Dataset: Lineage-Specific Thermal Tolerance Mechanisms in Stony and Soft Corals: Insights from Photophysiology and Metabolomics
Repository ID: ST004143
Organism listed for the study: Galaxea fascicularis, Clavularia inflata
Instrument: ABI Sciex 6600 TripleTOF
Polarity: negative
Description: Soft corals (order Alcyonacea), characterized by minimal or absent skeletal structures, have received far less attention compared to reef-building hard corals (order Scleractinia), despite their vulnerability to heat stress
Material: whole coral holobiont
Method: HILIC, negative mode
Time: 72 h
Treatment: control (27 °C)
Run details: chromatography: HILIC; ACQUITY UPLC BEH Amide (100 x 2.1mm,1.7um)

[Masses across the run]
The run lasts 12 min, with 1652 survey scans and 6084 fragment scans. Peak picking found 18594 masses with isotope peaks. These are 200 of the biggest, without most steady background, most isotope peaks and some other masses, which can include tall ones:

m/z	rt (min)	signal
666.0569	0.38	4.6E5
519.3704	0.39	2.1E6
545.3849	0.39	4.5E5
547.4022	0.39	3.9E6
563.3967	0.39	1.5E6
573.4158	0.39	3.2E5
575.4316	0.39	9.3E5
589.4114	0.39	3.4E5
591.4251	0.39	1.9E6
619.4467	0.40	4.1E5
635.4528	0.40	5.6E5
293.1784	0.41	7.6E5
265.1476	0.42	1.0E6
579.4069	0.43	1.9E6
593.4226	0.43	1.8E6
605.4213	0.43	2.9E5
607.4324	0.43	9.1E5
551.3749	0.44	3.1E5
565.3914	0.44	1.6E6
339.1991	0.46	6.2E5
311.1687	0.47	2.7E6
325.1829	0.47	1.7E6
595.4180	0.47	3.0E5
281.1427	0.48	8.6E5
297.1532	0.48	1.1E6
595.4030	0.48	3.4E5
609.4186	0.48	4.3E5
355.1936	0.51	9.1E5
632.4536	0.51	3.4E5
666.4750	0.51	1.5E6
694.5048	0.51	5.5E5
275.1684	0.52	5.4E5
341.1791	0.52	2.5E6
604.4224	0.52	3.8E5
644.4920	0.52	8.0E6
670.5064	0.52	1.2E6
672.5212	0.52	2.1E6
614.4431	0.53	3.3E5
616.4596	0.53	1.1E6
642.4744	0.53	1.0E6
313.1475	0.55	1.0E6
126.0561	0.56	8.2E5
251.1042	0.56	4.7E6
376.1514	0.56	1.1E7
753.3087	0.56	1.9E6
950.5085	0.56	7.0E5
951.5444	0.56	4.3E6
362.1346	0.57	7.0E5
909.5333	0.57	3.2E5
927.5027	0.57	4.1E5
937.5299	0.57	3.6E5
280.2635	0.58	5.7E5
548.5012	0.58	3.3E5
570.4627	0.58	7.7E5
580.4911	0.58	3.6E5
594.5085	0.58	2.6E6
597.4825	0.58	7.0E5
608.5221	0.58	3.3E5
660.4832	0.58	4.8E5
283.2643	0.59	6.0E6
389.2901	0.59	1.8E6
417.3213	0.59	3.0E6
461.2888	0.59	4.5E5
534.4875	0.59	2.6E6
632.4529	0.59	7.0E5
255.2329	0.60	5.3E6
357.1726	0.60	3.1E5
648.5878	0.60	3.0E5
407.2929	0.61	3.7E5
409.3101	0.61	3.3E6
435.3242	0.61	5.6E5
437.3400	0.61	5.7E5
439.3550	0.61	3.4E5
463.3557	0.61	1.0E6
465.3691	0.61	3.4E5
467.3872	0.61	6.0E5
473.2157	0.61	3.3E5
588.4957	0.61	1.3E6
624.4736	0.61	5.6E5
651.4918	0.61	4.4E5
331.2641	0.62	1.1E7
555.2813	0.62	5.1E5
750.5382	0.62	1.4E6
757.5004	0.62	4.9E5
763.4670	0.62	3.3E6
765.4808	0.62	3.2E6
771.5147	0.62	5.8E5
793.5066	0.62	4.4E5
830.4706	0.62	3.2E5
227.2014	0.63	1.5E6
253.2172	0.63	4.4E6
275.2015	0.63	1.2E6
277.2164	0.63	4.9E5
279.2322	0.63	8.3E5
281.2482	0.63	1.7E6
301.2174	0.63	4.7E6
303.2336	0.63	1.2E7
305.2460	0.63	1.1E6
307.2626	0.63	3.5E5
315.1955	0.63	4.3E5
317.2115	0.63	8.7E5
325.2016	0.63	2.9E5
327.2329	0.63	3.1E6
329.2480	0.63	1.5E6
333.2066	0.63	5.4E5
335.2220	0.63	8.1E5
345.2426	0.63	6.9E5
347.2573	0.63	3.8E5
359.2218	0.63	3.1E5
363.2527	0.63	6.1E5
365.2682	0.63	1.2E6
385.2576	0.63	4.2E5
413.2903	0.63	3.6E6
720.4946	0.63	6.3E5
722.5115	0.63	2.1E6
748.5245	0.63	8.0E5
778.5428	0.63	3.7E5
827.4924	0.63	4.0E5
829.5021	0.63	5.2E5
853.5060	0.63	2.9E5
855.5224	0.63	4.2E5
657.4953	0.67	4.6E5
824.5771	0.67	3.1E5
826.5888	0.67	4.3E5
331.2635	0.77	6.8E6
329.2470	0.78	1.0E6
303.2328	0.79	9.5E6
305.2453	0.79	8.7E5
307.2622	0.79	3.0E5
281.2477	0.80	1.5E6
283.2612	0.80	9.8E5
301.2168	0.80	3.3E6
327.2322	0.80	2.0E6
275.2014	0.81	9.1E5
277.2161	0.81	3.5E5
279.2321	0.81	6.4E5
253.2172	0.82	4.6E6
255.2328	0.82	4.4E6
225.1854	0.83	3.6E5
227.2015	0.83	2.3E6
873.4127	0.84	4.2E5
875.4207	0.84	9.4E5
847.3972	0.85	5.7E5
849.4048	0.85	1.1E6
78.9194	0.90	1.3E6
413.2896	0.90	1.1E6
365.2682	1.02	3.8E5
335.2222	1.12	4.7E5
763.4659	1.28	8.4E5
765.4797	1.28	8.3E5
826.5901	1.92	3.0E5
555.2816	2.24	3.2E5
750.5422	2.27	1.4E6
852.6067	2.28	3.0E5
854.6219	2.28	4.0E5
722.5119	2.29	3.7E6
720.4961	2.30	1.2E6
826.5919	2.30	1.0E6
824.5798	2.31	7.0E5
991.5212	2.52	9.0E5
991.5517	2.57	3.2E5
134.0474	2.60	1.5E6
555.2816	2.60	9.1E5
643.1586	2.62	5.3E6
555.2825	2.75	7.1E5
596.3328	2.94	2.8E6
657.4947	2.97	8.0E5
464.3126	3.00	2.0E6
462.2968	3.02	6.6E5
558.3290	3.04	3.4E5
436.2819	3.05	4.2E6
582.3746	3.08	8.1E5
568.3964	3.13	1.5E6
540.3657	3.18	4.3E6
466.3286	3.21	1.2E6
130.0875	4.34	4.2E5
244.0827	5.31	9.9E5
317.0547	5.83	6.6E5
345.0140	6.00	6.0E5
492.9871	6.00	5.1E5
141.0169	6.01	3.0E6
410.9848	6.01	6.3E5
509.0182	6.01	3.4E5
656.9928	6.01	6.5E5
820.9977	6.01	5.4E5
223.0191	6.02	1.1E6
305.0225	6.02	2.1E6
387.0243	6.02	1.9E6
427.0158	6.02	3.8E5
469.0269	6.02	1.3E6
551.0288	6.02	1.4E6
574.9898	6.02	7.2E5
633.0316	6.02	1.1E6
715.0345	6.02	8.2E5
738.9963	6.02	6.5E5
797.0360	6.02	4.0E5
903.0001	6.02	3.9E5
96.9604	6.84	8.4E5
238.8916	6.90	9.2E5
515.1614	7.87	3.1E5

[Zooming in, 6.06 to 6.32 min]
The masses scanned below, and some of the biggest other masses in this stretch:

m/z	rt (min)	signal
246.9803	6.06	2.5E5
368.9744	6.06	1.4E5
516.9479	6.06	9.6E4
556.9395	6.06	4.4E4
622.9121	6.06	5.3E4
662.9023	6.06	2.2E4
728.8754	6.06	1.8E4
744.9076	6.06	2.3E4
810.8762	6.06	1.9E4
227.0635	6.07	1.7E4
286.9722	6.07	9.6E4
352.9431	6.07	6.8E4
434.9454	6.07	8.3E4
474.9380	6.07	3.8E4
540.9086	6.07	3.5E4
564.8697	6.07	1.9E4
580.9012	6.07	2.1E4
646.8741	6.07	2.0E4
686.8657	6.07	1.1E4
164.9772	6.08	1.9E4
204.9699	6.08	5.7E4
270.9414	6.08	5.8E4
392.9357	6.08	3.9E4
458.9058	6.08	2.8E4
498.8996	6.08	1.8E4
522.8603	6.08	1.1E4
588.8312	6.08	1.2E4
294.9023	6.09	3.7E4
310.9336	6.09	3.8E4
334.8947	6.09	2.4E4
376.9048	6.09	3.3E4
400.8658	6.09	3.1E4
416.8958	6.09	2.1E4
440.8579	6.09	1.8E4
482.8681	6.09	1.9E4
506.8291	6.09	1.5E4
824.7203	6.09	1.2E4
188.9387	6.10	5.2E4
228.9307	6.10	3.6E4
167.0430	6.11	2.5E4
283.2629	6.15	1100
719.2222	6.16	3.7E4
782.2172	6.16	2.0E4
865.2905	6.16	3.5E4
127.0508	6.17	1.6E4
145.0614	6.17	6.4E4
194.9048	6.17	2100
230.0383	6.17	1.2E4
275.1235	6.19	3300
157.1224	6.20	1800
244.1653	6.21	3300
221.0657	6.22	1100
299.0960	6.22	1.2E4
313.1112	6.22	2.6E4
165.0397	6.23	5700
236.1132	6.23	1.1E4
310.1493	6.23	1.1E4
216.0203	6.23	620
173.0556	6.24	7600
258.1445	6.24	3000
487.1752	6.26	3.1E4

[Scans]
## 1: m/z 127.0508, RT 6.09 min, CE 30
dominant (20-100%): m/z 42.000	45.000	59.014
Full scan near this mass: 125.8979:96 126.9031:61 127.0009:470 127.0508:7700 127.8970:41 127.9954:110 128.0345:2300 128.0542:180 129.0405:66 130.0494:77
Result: Composition C5H7N2O2-; not identified further. This scan alone may not settle the call. Some main peaks are unassigned, so the spectrum may be mixed.

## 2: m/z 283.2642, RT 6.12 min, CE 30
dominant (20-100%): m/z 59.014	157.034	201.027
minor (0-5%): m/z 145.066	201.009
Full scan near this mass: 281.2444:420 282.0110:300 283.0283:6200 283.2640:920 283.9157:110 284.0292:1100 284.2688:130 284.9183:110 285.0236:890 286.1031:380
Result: Ion C18H35O2-, likely [M-H]- of C18H36O2; structure open.
Possible structures for C18H36O2 [M-H]- (probability):
- Palmityl acetate, CCCCCCCCCCCCCCCCOC(C)=O: 27%
- other: 73%
Annotated peaks:
- m/z 59.014 C2H3O2-

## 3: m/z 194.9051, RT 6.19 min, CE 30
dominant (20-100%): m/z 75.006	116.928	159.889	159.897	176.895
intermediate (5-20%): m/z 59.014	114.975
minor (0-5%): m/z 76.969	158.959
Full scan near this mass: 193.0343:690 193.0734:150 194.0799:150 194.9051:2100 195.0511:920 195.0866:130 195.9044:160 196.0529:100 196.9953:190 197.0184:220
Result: Likely inorganic or metal-containing ion.

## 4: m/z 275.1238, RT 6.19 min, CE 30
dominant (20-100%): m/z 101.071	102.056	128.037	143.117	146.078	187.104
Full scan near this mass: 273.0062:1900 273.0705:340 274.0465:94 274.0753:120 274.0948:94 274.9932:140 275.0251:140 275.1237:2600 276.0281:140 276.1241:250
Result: Composition C11H19N2O6-; not identified further.
Annotated peaks:
- m/z 102.056 C4H8NO2- loss of C7H11NO4
- m/z 101.071 C4H9N2O- loss of C7H10O5

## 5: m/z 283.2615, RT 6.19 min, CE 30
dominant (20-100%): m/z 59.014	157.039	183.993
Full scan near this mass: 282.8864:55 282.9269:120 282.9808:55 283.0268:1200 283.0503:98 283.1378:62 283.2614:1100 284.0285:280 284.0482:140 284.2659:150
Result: Composition C18H35O2-; not identified further. This scan alone may not settle the call. The spectrum may be mixed.

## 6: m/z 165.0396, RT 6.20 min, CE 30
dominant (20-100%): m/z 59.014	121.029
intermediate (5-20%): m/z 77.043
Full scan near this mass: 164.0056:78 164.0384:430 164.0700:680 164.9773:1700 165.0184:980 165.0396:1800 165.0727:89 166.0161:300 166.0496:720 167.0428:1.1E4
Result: Composition C5H9O6-; not identified further. The spectrum may be mixed.
Possible structures (probability):
- Xylonic acid, O=C(O)C(O)C(O)C(O)CO as [M-H]-: 8%
- Xylan,Birch, OC1OC(O)C(O)C(O)C1O as [M-H]-: 5%
- Glycolaldehyde dimer, OC1COC(O)CO1 as [M+HCOO]-: 3%
- other: 84%
Annotated peaks:
- m/z 59.014 C2H3O2- loss of C3H6O4

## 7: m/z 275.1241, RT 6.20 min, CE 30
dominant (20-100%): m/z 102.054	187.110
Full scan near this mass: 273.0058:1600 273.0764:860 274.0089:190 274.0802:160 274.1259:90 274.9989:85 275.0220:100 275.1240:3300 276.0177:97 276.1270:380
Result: Ion C11H19N2O6-, likely [M-H]- of C11H20N2O6; structure open. Class: Carboxylic acids and derivatives. This scan alone may not settle the call.
Annotated peaks:
- m/z 187.110 C8H15N2O3- loss of C3H4O3

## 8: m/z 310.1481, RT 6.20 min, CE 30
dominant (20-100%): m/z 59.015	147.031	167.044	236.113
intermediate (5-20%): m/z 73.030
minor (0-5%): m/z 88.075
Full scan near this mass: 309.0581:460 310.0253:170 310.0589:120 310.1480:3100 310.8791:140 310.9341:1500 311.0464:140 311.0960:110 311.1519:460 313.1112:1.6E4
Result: Low-mass fragments fit 73.030 C3H5O2-, 59.015 C2H3O2-. No formula scored well. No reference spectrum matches.

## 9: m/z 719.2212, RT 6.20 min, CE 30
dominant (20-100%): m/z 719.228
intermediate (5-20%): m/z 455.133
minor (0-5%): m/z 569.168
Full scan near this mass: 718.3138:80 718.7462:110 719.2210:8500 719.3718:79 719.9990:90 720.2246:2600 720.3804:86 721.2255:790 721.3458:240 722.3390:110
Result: Best ion formula, uncertain: C27H43O22-. This scan alone may not settle the call.

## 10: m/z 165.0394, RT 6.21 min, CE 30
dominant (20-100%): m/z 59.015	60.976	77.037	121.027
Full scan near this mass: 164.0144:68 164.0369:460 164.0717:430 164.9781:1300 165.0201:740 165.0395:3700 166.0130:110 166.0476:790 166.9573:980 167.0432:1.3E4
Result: Composition C5H9O6-; not identified further. Some main peaks are unassigned, so the spectrum may be mixed.

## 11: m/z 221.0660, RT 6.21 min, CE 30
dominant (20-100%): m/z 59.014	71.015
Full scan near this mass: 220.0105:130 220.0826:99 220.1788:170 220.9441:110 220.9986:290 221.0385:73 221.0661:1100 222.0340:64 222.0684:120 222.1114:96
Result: Best ion formula, uncertain: C8H13O7-. This scan alone may not settle the call.
Annotated peaks:
- m/z 71.015 C3H3O2- loss of C5H10O5
- m/z 59.014 C2H3O2- loss of C6H10O5

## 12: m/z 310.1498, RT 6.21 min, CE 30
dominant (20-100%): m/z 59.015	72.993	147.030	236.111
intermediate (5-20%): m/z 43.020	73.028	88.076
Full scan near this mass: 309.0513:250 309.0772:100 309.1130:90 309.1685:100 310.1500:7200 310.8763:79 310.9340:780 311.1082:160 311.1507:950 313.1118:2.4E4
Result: Low-mass fragments fit 88.076 C4H10NO-, 72.993 C2HO3-, 43.020 C2H3O-. No formula scored well. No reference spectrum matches.

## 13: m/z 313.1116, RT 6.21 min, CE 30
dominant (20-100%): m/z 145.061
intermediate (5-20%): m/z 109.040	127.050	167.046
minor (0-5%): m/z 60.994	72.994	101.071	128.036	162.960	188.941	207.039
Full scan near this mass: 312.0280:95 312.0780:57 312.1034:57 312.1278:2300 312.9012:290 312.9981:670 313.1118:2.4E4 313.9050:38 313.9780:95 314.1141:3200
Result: Best ion formula, uncertain: C12H17N4O6-.
Annotated peaks:
- m/z 167.046 C7H7N2O3- loss of C5H10N2O3
- m/z 145.061 C5H9N2O3- loss of C7H8N2O3
- m/z 109.040 C5H5N2O-

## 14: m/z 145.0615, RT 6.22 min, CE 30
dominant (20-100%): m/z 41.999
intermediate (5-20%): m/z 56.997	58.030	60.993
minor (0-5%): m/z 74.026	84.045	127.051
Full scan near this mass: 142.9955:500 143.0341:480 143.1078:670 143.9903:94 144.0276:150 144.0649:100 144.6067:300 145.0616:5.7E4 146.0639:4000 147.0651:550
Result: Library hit: Glutamine; C5H10N2O3; [M-H]-; NC(=O)CCC(N)C(=O)O.
Annotated peaks:
- m/z 127.051 C5H7N2O2- loss of H2O
- m/z 84.045 C4H6NO- loss of CH3NO2
- m/z 58.030 C2H4NO- loss of C3H5NO2
- m/z 41.999 CNO- cyanate

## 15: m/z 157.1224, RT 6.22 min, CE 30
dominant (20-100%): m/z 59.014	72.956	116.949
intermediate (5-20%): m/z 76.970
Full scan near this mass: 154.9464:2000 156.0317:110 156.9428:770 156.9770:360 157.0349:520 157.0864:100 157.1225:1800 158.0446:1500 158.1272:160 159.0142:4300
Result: Ion C9H17O2-, likely [M-H]- of C9H18O2; structure open. Some main peaks are unassigned, so the spectrum may be mixed. The spectrum may be mixed.

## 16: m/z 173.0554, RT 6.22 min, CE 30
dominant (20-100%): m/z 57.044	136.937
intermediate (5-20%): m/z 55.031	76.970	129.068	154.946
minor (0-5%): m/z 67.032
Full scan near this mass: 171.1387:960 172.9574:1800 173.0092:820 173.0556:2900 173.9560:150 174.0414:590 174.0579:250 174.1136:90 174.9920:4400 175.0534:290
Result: Best ion formula, uncertain: C6H9N2O4-. Another ion of the same compound would help confirm this. Some main peaks are unassigned, so the spectrum may be mixed.

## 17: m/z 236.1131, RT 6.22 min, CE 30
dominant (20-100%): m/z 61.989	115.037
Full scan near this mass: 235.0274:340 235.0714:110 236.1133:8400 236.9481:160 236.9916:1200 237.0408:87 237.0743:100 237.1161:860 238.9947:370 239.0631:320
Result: Best ion formula, uncertain: C9H18NO6-. This scan alone may not settle the call.

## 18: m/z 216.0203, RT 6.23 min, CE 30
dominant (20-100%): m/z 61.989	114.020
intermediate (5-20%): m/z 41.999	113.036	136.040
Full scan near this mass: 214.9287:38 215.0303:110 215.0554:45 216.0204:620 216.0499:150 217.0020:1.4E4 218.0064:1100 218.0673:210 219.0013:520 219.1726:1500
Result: No formula scored well. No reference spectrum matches.

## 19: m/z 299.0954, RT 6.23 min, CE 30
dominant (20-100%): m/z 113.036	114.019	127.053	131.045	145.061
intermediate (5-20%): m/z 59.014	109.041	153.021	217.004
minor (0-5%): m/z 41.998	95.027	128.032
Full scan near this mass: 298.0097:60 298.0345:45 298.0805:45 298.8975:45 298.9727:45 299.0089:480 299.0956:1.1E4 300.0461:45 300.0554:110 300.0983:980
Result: Low-mass fragments fit 145.061 C5H9N2O3-, 114.019 C4H4NO3-, 59.014 C2H3O2-. No formula scored well. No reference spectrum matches.

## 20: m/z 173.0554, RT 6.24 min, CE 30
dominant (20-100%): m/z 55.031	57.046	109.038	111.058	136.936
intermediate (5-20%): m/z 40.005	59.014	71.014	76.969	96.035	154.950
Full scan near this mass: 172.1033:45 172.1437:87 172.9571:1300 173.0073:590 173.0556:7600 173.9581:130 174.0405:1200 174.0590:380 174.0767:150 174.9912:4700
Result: Best ion formula, uncertain: C6H9N2O4-. Another ion of the same compound would help confirm this.

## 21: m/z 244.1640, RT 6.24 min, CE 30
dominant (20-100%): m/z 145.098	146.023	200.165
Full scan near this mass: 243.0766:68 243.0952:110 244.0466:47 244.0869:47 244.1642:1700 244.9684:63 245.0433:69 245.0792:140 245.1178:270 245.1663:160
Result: Composition C11H22N3O3-; not identified further. This scan alone may not settle the call.

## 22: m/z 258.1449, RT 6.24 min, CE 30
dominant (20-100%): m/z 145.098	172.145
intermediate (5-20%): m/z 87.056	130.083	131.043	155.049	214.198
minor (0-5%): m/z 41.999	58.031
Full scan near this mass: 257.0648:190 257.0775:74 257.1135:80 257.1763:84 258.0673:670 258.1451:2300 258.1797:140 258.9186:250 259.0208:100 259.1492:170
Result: Ion C11H20N3O4-, likely [M-H]- of C11H21N3O4; structure open. Class: Carboxylic acids and derivatives.
Possible structures for C11H21N3O4 [M-H]- (probability):
- CC(=O)NC(C)C(=O)NC(CCCCN)C(=O)O (in silico): 12%
- other: 88%
Annotated peaks:
- m/z 172.145 C8H18N3O- loss of C3H2O3
- m/z 145.098 C6H13N2O2- loss of C5H7NO2
- m/z 87.056 C3H7N2O- loss of C8H13NO3
- m/z 41.999 CNO-

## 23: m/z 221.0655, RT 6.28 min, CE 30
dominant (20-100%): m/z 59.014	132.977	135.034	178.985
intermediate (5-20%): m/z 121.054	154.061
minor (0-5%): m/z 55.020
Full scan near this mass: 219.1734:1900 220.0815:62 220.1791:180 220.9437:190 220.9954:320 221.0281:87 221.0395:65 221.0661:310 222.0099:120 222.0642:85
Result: Best ion formula, uncertain: C8H13O7-. The spectrum may be mixed.
Annotated peaks:
- m/z 132.977 C3HO6- loss of C5H12O
- m/z 59.014 C2H3O2- loss of C6H10O5
- m/z 55.020 C3H3O- loss of C5H10O6

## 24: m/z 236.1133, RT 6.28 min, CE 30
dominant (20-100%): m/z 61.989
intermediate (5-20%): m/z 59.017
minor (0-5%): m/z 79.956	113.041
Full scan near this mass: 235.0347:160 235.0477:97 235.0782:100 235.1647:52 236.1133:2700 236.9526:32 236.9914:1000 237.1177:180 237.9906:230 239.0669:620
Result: Best ion formula, uncertain: C9H18NO6-. This scan alone may not settle the call.

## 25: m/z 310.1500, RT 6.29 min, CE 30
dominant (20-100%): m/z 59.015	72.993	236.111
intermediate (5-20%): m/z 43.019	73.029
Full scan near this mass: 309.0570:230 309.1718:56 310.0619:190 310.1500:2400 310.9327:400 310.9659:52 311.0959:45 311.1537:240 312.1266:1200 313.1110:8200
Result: Low-mass fragments fit 73.029 C3H5O2-, 72.993 C2HO3-, 43.019 C2H3O-. No formula scored well. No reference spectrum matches.

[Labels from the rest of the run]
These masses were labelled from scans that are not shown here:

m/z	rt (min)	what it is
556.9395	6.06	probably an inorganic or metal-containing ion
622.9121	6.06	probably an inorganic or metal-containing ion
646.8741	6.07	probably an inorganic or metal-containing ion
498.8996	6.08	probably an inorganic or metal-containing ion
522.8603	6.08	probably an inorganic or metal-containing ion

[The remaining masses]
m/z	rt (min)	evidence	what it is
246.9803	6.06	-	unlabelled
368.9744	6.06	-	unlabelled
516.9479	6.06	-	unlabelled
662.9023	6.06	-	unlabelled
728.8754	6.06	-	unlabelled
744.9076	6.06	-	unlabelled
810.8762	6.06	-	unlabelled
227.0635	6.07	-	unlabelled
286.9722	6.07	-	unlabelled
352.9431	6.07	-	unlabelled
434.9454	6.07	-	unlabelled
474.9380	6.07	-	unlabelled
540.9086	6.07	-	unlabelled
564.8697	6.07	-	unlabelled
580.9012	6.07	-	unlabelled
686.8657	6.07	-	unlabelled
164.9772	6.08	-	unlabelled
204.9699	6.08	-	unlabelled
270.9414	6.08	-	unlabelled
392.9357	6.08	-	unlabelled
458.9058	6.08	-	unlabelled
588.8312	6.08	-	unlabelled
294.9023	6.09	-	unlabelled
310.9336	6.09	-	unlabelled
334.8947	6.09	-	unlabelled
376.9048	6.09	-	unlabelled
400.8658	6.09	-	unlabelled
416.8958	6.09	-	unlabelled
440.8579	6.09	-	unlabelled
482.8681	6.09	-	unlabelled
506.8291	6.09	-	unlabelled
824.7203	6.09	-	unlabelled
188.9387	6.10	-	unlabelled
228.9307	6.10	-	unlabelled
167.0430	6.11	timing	probably [M+Na-2H]- of the molecule that gives 145.0614 (putatively Glutamine)
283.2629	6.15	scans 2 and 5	probably C18H36O2 [M-H]-
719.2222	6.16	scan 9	tentatively C27H43O22-
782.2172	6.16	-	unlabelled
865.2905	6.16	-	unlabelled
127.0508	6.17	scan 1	probably C5H7N2O2- (the spectrum may be mixed)
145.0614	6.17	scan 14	putatively Glutamine, C5H10N2O3 [M-H]-
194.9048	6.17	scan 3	probably an inorganic or metal-containing ion
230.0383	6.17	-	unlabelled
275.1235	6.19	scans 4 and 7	probably C11H20N2O6 [M-H]-
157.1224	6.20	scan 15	probably C9H18O2 [M-H]- (the spectrum may be mixed)
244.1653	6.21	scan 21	probably C11H22N3O3-
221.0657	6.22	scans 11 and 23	tentatively C8H13O7-
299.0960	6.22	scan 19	unlabelled
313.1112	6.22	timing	probably [2M+Na-2H]- of the molecule that gives 145.0614 (putatively Glutamine)
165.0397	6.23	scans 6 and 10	C5H9O6- (the spectrum may be mixed)
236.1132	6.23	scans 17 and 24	tentatively C9H18NO6-
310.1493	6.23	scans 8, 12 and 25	unlabelled
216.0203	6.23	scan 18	unlabelled
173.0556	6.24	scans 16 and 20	tentatively C6H9N2O4- (the spectrum may be mixed)
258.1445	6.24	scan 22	probably C11H21N3O4 [M-H]-
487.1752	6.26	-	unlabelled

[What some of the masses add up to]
- At 6.17 min, 3 masses probably come from one molecule, putatively Glutamine (C5H10N2O3): 145.0614 [M-H]-, 167.0430 [M+Na-2H]- and 313.1112 [2M+Na-2H]-.